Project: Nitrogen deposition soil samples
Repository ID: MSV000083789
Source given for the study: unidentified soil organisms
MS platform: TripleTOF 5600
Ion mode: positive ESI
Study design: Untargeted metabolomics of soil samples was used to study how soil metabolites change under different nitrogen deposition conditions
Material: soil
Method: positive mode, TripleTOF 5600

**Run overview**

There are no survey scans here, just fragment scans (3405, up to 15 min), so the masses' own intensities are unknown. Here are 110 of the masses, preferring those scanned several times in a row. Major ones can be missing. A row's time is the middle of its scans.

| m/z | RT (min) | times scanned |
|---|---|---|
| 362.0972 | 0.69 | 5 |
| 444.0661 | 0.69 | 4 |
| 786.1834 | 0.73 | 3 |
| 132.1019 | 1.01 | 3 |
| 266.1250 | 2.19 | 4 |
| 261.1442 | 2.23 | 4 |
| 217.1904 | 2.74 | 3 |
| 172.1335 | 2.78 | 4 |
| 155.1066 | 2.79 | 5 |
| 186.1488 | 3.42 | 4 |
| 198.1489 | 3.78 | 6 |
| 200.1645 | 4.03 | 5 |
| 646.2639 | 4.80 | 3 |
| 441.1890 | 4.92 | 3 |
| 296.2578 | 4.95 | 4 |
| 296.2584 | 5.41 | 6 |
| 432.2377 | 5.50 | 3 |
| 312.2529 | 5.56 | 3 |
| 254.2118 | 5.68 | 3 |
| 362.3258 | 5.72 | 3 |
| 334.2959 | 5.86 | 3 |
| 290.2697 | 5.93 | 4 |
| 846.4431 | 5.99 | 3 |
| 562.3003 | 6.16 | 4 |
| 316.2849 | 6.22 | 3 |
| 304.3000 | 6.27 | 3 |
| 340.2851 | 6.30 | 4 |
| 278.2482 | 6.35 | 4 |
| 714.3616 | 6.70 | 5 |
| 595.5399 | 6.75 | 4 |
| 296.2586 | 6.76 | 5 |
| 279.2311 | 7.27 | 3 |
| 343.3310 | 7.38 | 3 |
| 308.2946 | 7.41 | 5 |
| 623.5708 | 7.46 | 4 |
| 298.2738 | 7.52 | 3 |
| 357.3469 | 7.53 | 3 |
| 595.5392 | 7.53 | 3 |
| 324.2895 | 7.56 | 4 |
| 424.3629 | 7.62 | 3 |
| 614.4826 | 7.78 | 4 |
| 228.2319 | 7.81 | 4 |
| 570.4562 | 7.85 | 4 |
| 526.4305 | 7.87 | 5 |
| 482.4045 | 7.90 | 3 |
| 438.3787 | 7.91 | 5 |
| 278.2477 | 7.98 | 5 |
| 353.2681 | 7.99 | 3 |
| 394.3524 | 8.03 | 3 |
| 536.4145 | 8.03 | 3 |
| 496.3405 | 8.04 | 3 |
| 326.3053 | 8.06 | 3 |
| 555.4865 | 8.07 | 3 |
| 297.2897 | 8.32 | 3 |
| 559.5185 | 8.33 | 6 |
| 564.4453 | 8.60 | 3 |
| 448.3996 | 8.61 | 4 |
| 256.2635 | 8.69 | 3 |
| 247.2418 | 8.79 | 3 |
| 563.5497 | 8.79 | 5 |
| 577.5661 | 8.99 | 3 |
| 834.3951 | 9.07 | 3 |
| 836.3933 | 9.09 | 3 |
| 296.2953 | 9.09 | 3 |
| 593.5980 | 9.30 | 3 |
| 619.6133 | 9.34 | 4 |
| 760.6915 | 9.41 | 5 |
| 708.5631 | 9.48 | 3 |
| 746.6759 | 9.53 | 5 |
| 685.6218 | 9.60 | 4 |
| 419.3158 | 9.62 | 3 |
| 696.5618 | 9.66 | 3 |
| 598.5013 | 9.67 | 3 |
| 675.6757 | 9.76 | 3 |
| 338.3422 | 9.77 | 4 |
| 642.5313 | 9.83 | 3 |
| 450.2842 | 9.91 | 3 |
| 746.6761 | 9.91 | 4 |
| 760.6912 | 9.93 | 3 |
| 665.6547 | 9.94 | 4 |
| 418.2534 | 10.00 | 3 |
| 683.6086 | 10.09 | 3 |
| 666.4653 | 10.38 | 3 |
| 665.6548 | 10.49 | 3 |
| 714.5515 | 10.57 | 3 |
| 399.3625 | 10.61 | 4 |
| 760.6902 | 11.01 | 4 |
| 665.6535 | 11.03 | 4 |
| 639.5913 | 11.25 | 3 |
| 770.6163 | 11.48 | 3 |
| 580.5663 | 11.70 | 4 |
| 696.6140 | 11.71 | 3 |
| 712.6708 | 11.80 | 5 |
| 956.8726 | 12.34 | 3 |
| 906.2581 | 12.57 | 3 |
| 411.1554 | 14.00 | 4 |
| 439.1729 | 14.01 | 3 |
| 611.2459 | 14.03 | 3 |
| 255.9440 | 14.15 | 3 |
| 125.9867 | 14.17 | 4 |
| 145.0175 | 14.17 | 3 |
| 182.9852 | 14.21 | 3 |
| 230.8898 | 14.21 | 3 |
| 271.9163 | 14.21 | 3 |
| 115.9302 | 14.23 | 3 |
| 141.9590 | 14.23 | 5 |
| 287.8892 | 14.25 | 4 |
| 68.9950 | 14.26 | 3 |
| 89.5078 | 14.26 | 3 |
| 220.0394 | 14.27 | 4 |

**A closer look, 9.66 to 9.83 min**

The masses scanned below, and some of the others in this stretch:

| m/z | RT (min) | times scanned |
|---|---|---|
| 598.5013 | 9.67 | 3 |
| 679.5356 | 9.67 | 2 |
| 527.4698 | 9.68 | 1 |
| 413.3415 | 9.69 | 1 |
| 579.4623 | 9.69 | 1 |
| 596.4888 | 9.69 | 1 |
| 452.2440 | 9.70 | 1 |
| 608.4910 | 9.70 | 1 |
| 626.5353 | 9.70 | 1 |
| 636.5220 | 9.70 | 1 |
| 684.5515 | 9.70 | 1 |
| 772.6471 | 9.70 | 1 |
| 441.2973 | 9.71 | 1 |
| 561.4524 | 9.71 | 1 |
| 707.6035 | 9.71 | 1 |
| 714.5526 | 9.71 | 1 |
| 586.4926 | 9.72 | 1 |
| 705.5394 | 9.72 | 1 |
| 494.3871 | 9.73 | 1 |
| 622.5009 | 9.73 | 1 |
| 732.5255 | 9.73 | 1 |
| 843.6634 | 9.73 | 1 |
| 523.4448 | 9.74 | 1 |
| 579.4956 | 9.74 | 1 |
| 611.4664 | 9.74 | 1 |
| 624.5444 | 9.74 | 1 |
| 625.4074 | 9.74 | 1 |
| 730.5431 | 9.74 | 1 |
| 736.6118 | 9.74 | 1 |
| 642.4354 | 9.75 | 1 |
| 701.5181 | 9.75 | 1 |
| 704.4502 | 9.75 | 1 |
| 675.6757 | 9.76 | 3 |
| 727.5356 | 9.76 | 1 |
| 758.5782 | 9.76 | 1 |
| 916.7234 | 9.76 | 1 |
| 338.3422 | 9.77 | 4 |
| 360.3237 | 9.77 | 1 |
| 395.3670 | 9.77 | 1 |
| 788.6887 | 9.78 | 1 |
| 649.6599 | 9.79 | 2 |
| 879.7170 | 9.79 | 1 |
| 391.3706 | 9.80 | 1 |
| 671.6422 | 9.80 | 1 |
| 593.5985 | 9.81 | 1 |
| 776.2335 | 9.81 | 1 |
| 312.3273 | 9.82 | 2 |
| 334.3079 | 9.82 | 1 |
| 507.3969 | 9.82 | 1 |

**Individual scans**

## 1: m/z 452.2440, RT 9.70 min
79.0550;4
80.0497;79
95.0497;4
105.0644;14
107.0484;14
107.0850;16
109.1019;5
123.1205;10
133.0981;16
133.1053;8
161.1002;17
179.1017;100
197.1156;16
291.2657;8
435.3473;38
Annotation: Small ions: 105.0644 C3H9N2O2+, 80.0497 C5H6N+. No formula scored well. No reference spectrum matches.

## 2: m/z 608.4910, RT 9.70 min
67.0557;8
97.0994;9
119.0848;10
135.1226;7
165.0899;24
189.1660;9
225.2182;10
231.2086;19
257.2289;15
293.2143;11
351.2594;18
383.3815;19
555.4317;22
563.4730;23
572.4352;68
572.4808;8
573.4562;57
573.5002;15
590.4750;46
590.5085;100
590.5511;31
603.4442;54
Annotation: Neutral losses: H2O + NH3 to 573.4562, CH3NO to 563.4730. Small ions: 67.0557 C5H7+. No formula scored well. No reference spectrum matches.

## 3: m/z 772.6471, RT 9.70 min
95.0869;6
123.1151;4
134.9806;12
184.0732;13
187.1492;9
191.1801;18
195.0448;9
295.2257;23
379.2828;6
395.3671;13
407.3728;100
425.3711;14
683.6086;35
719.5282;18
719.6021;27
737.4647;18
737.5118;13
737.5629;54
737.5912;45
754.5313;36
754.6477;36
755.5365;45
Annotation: Tentative composition C48H86NO6+.

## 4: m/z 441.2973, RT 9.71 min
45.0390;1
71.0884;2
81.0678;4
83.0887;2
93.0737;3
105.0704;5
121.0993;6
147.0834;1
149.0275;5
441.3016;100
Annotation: Ion formula C26H42NaO4+; adduct and structure open. Another ion of the same compound would help confirm this.

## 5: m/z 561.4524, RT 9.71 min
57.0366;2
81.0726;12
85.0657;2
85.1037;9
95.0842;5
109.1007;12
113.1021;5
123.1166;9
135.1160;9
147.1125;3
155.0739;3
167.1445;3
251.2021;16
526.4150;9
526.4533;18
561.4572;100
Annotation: Neutral losses: H2O + NH3 to 526.4150. Small ions: 167.1445 C11H19O+. No formula scored well. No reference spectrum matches.

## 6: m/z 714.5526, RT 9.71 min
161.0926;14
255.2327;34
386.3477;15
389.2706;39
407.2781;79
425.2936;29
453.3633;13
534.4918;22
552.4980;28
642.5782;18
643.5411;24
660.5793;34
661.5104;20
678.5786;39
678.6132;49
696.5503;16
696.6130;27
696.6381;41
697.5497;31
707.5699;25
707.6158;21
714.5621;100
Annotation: Neutral losses: HCl to 678.5786, C6H10O5 to 552.4980, C6H12O6 to 534.4918. No formula scored well. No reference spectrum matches.

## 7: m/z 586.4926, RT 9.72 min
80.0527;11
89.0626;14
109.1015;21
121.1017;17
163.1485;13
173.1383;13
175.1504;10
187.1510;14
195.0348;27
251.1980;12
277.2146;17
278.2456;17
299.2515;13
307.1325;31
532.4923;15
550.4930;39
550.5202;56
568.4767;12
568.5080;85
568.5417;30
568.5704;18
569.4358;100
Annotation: Small ions: 173.1383 C7H17N4O+, 163.1485 C12H19+, 121.1017 C9H13+, 109.1015 C8H13+. No formula scored well. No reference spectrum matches.

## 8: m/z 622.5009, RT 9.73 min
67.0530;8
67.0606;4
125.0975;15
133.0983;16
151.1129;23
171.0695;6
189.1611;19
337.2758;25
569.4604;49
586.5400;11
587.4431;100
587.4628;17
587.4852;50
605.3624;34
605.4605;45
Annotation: Tentative composition C37H68NO6+. A better scan would help confirm this.

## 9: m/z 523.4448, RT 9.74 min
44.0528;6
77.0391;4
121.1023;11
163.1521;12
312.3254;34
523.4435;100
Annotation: Small ions: 121.1023 C9H13+, 77.0391 C6H5+. No formula scored well. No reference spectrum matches.

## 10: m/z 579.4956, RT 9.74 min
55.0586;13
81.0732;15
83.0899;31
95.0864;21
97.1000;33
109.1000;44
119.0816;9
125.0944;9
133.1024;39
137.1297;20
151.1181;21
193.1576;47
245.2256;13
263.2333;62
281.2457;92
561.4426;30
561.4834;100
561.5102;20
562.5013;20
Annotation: Neutral losses: H2O to 561.4834. Small ions: 97.1000 C7H13+, 95.0864 C7H11+. Ranked ion formulas (unconfirmed): C34H68NaO5+ 0.14. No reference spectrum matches.

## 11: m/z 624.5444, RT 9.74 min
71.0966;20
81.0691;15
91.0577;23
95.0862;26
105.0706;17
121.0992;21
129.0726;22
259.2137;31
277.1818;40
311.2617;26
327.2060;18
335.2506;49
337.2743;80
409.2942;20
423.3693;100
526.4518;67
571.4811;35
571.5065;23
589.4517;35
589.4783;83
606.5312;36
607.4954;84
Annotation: Neutral losses: H2O to 606.5312. Small ions: 105.0706 C8H9+, 95.0862 C7H11+. No formula scored well. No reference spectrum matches.

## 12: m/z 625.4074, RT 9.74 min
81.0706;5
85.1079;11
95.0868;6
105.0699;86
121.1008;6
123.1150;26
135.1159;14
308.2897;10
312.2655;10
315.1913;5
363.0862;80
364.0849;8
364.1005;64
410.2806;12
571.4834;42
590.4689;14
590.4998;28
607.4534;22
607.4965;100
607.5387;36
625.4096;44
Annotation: Small ions: 105.0699 C8H9+, 95.0868 C7H11+, 81.0706 C6H9+. No formula scored well. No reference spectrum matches.

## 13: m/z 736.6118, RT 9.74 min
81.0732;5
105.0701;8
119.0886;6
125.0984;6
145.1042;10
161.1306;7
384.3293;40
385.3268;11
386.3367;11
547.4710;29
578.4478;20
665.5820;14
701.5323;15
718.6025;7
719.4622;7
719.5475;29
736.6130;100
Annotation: Neutral losses: H2O to 718.6025. Small ions: 105.0701 C8H9+. No formula scored well. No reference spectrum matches.

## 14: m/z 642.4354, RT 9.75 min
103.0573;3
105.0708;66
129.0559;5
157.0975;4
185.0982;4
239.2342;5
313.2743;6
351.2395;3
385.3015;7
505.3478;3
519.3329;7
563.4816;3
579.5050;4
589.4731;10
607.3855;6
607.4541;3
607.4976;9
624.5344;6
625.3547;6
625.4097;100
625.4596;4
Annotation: Neutral losses: NH3 to 625.4097. Small ions: 105.0708 C8H9+. No formula scored well. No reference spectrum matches.

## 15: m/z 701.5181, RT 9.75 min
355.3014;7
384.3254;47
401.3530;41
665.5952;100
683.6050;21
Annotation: Ion formula C38H70N4NaO6+; adduct and structure open. Another ion of the same compound would help confirm this.

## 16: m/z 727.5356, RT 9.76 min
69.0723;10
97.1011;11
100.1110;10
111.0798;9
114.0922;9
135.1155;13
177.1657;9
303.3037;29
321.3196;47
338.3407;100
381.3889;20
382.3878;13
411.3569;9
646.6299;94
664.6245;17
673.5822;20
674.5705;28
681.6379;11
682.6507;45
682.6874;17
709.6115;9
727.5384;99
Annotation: Tentative composition C41H75O10+. Another ion of the same compound would help confirm this. Much of the strong signal is not assigned to this ion.

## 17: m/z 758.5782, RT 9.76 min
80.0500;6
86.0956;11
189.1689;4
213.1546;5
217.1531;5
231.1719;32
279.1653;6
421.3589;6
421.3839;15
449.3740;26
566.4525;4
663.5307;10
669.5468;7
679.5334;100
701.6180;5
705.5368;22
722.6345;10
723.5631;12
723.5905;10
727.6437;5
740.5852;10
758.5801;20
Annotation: Small ions: 86.0956 C5H12N+, 80.0500 C5H6N+. No formula scored well. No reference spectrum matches.

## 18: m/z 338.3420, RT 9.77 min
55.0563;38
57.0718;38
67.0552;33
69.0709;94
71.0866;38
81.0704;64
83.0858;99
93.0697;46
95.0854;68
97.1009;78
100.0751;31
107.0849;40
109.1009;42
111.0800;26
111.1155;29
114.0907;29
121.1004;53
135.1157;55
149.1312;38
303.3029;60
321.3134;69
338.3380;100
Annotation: Ion formula C22H44NO+; adduct and structure open. Confidence 1.00.
Peaks: 338.3380 C22H44NO+ precursor | 321.3134 C22H41O+ (NH3 lost) | 303.3029 C22H39+ (H2O + NH3 lost) | 149.1312 C11H17+ | 135.1157 C10H15+ | 121.1004 C9H13+ | 114.0907 C6H12NO+ | 111.1155 C8H15+ | 111.0800 C7H11O+ | 109.1009 C8H13+ | 107.0849 C8H11+ | 100.0751 C5H10NO+ | 97.1009 C7H13+ | 95.0854 C7H11+ | 93.0697 C7H9+ | 83.0858 C6H11+ | 81.0704 C6H9+ | 71.0866 C5H11+ | 69.0709 C5H9+ | 67.0552 C5H7+

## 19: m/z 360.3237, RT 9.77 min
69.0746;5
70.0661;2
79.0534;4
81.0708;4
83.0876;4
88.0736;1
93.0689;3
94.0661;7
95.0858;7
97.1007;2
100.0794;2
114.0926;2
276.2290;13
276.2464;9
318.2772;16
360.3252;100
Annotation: A weak lead: FA 22:1 amide, C22H43NO, [M+Na]+. Another ion of the same compound would help confirm this. Confidence 0.91.
Peaks: 360.3252 C22H43NNaO+ precursor | 318.2772 C19H37NNaO+ (C3H6 lost) | 276.2290 C16H31NNaO+ (C6H12 lost) | 114.0926 C6H12NO+ | 97.1007 C7H13+ | 95.0858 C7H11+ | 94.0661 C6H8N+ | 81.0708 C6H9+ | 79.0534 C6H7+ | 70.0661 C4H8N+

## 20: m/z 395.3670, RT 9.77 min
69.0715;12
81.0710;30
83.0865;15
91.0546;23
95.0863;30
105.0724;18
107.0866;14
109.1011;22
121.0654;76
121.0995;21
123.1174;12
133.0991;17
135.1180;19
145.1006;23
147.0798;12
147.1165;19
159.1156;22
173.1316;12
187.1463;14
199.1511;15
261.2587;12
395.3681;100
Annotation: Ion C29H47+, likely [M+H-2H2O]+ of C29H50O2; structure open. A better scan would help confirm this. Confidence 0.80.
Peaks: 395.3681 C29H47+ precursor | 261.2587 C19H33+ (C10H14 lost) | 187.1463 C14H19+ | 173.1316 C13H17+ | 159.1156 C12H15+ | 147.1165 C11H15+ | 145.1006 C11H13+ | 135.1180 C10H15+ | 123.1174 C9H15+ | 109.1011 C8H13+ | 107.0866 C8H11+ | 95.0863 C7H11+ | 91.0546 C7H7+ | 83.0865 C6H11+ | 81.0710 C6H9+

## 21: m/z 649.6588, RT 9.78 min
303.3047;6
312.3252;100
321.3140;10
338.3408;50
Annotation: Tentative composition C42H85N2O2+. Confidence 0.62.
Peaks: 338.3408 C22H44NO+ | 321.3140 C22H41O+ | 312.3252 C20H42NO+ | 303.3047 C22H39+

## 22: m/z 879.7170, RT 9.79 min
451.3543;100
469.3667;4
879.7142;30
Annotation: Tentative composition C58H96NaO4+. Confidence 0.88.

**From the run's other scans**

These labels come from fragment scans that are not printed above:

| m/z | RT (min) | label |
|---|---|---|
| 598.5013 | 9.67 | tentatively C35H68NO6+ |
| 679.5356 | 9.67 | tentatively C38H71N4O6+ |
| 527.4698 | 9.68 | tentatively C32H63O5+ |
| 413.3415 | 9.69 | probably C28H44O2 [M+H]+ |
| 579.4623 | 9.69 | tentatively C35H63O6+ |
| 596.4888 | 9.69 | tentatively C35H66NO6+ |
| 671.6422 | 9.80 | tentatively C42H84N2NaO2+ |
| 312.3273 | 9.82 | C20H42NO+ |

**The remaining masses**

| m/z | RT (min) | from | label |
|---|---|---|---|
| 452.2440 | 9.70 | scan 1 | unknown |
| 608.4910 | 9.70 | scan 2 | unknown |
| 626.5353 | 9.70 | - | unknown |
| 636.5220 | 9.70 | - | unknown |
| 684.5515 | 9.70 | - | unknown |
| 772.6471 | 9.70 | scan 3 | tentatively C48H86NO6+ |
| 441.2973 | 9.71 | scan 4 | probably C26H42NaO4+ |
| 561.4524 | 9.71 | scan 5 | unknown |
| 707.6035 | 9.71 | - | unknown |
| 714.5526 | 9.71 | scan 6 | unknown |
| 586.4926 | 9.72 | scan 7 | unknown |
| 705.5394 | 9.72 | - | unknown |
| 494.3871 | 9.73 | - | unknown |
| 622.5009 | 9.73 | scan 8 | tentatively C37H68NO6+ |
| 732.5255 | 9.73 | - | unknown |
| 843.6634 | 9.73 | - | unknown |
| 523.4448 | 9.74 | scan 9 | unknown |
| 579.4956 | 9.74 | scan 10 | unknown |
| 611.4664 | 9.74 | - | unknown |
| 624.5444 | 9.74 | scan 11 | unknown |
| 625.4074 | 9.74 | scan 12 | unknown |
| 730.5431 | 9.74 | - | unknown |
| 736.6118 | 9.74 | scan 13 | unknown |
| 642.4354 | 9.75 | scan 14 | unknown |
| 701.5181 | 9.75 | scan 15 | probably C38H70N4NaO6+ |
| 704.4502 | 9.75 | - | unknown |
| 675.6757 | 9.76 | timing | probably [2M+H]+ of the molecule that gives 360.3237 (tentatively FA 22:1 amide), usually a lab contaminant |
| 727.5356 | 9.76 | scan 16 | tentatively C41H75O10+ (the spectrum may be mixed) |
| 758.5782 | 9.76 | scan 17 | unknown |
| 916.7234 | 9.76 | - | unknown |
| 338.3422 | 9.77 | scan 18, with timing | probably [M+H]+ of the molecule that gives 360.3237 (tentatively FA 22:1 amide), usually a lab contaminant |
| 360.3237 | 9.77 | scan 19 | tentatively FA 22:1 amide, C22H43NO [M+Na]+, usually a lab contaminant |
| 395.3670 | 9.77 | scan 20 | probably C29H50O2 [M+H-2H2O]+ |
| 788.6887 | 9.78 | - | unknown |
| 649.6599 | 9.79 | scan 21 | tentatively C42H85N2O2+ |
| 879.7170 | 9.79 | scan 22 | tentatively C58H96NaO4+ |
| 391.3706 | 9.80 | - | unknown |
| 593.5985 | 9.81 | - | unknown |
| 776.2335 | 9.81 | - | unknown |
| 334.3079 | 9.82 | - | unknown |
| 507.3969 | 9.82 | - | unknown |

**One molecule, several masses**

- At 9.77 min, 3 masses probably come from one molecule, tentatively FA 22:1 amide (C22H43NO), usually a lab contaminant: 360.3237 [M+Na]+, 338.3422 [M+H]+ and 675.6757 [2M+H]+.